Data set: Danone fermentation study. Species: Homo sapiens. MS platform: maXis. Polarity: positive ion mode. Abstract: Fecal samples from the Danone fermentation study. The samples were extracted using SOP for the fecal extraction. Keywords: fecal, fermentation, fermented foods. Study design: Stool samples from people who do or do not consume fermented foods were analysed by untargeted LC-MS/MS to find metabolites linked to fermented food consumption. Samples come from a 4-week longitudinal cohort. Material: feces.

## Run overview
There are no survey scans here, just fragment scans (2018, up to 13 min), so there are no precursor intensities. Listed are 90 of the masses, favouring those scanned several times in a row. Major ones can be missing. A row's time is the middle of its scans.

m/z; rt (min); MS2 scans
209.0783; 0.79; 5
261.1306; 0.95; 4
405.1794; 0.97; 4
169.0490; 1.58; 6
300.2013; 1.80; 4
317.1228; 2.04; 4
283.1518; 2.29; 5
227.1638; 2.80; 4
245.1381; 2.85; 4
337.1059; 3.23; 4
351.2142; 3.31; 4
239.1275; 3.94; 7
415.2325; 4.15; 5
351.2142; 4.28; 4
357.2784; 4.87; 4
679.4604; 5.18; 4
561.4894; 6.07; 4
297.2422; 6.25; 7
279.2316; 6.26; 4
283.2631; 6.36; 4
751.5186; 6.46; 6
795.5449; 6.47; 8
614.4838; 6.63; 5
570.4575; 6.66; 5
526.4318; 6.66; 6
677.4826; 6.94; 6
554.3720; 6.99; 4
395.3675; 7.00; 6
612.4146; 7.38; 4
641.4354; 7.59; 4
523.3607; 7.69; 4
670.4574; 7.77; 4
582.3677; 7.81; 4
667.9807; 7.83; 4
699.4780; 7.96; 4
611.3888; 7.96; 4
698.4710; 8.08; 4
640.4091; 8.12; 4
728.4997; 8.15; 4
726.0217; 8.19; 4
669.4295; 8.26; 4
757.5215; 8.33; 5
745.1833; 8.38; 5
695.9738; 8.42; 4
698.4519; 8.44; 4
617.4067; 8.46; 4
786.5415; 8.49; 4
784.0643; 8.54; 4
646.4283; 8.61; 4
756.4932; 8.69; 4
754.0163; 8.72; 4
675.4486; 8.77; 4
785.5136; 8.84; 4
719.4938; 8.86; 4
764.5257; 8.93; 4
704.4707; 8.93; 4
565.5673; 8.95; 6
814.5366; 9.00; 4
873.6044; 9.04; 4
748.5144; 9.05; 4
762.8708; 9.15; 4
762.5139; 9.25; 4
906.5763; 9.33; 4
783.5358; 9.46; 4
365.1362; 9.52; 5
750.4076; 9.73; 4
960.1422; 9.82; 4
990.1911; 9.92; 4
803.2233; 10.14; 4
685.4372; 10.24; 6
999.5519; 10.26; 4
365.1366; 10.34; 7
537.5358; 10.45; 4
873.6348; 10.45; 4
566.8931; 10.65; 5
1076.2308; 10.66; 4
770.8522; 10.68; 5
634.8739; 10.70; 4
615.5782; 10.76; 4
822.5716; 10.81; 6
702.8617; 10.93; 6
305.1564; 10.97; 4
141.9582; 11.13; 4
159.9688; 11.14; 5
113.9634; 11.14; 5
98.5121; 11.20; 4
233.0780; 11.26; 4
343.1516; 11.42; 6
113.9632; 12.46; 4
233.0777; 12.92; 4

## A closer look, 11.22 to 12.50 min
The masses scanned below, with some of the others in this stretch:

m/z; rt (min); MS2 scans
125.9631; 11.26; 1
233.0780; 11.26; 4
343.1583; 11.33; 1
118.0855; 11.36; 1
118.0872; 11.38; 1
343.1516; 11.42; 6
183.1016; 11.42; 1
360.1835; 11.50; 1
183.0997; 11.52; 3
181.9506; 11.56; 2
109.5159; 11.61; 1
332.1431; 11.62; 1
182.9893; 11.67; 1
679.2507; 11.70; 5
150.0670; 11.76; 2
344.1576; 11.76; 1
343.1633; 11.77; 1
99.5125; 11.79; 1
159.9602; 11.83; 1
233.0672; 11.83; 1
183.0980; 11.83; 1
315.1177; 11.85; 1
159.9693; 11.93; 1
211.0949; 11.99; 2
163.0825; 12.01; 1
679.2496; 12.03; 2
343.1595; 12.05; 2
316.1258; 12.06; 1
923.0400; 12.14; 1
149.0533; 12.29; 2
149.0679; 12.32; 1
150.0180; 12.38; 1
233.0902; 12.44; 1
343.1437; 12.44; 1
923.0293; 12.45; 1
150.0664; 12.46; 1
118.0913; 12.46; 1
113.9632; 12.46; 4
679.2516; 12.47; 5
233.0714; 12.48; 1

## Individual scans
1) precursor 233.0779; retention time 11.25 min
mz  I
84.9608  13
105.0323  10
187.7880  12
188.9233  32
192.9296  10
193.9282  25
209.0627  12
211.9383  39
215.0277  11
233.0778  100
Best ion formula, uncertain: C11H14NaO4+. Another ion of the same compound would help confirm this. Much of the strong signal is not assigned to this ion.

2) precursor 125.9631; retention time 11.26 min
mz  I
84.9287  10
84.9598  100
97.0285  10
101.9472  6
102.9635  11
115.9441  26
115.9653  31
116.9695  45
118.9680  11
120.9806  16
Reads as inorganic or metal-containing ion. Estimated probability 0.80.

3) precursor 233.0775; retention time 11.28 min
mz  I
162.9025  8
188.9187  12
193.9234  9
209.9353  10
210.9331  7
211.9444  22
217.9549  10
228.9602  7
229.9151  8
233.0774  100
Best ion formula, uncertain: C11H14NaO4+. Another ion of the same compound would help confirm this.

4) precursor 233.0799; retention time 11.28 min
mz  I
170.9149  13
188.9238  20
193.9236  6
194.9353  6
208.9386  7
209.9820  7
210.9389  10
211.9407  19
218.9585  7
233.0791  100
Best ion formula, uncertain: C13H13O4+. A better scan would help confirm this.

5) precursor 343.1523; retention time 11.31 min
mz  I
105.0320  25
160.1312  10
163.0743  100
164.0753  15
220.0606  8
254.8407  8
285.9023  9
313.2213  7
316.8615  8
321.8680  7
Tentatively Di(propylene glycol) dibenzoate, CC(COCC(C)OC(=O)c1ccccc1)OC(=O)c1ccccc1 or a related isomer (C20H22O5, [M+H]+). Estimated probability 0.61.
Structure candidates for C20H22O5 [M+H]+, most likely first:
  Di(propylene glycol) dibenzoate, CC(COCC(C)OC(=O)c1ccccc1)OC(=O)c1ccccc1 42%
  other 58%
Annotated peaks:
  163.0743 C10H11O2+ loss of C10H12O3

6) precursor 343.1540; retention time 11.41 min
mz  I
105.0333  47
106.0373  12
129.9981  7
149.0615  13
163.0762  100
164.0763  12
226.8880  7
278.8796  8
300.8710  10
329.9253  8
[M+H]+ of C20H22O5; best candidate, uncertain: Di(propylene glycol) dibenzoate, CC(COCC(C)OC(=O)c1ccccc1)OC(=O)c1ccccc1. Estimated probability 0.52.
Structure candidates for C20H22O5 [M+H]+, most likely first:
  Di(propylene glycol) dibenzoate, CC(COCC(C)OC(=O)c1ccccc1)OC(=O)c1ccccc1 52%
  3-(3-benzoyloxypropoxy)propyl benzoate, O=C(OCCCOCCCOC(=O)c1ccccc1)c1ccccc1 6%
  2-(2-benzoyloxypropoxy)propyl benzoate, CC(COC(=O)c1ccccc1)OCC(C)OC(=O)c1ccccc1 6%
  other 36%
Annotated peaks:
  105.0333 C7H5O+
  163.0762 C10H11O2+ loss of C10H12O3

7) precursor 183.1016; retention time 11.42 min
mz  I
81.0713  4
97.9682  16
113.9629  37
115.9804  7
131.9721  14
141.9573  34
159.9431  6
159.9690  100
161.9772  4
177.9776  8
Reads as inorganic or metal-containing ion. Estimated probability 0.80.

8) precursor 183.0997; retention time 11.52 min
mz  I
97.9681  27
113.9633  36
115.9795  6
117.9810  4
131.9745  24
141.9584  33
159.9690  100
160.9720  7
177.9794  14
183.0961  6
Reads as inorganic or metal-containing ion. Estimated probability 0.80.

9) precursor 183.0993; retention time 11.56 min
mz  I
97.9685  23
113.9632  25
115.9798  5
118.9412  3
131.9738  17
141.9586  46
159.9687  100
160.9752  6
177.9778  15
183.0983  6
Reads as inorganic or metal-containing ion. Estimated probability 0.80.

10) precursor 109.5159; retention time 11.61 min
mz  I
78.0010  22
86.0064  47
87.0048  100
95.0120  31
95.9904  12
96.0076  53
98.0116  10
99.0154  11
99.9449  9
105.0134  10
No formula scored well. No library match.

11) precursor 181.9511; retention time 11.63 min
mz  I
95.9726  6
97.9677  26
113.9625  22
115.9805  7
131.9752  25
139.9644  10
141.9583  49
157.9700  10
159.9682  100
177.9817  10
Reads as inorganic or metal-containing ion. Estimated probability 0.80.

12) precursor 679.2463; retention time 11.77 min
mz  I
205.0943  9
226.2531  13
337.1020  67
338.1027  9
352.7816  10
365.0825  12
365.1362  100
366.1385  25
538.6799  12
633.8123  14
Likely formula C35H34N8O5S ([M+H]+, ion C35H35N8O5S+). Estimated probability 0.75.
Structure candidates for C35H34N8O5S [M+H]+, most likely first:
  [C-]#[N+]C(=Cc1cc2c(s1)-c1ccc(N(C)CCOC(=O)NCc3ccc(COc4nc(N)nc5nc[nH]c45)cc3)cc1C2(C)C)C(=O)OC 21%
  COC(=O)C(C#N)=Cc1cc2c(s1)-c1ccc(N(C)CCOC(=O)NCc3ccc(COc4nc(N)nc5nc[nH]c45)cc3)cc1C2(C)C 9%
  other 70%

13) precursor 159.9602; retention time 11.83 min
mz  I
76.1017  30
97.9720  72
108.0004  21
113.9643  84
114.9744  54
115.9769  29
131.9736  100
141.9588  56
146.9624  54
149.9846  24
Reads as inorganic or metal-containing ion. Estimated probability 0.65.

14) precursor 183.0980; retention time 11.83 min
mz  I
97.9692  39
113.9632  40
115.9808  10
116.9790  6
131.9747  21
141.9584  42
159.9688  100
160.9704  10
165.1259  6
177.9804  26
Reads as inorganic or metal-containing ion. Estimated probability 0.80.

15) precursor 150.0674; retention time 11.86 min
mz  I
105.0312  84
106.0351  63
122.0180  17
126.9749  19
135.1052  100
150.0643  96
Best ion formula, uncertain: C6H13O2S+. What was isolated is the M+1 isotope of that ion.

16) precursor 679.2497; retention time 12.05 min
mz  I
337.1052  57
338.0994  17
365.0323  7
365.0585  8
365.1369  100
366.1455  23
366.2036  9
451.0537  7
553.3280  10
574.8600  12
Candidate ion formulas, none certain: C35H39N2O12+, score 0.09. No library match.

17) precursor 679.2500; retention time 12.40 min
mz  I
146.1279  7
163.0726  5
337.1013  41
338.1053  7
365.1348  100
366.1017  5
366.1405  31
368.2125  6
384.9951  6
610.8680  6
Low-mass fragments fit 146.1279 C6H16N3O+. Candidate ion formulas, none certain: C38H40NaO10+, score 0.11. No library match.

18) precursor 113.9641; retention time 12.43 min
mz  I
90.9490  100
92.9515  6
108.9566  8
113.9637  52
Reads as inorganic or metal-containing ion. Estimated probability 0.80.

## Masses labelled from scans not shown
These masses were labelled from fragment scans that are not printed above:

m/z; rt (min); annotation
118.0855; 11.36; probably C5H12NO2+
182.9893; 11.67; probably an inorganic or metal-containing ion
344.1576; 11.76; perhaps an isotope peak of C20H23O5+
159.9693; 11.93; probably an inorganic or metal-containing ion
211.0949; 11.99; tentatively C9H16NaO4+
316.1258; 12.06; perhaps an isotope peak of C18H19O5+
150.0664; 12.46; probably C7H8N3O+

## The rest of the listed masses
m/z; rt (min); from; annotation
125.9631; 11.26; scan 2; probably an inorganic or metal-containing ion
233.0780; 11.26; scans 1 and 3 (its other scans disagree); tentatively C11H14NaO4+ (the spectrum may be mixed)
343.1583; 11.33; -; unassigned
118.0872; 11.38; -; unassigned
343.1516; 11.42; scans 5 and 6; tentatively Di(propylene glycol) dibenzoate or an isomer, C20H22O5 [M+H]+, usually a lab contaminant
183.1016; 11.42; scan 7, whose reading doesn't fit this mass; unassigned
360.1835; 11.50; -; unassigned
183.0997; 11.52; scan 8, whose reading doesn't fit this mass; unassigned
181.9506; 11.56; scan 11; probably an inorganic or metal-containing ion
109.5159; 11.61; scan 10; unassigned
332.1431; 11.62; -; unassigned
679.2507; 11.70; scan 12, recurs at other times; probably C35H34N8O5S [M+H]+ (perhaps background, or a peak's tail)
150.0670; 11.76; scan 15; perhaps an isotope peak of C6H13O2S+
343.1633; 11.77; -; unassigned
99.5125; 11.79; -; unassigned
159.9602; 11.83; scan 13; probably an inorganic or metal-containing ion
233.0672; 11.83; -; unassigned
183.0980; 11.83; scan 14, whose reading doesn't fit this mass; unassigned
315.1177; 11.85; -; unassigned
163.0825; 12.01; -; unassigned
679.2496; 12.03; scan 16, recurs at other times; unassigned (perhaps background, or a peak's tail)
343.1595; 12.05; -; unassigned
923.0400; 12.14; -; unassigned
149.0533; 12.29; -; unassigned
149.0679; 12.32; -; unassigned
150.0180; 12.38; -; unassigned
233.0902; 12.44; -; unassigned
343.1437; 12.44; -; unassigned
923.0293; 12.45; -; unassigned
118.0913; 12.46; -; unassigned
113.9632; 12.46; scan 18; probably an inorganic or metal-containing ion
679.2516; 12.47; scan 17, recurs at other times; unassigned (perhaps background, or a peak's tail)
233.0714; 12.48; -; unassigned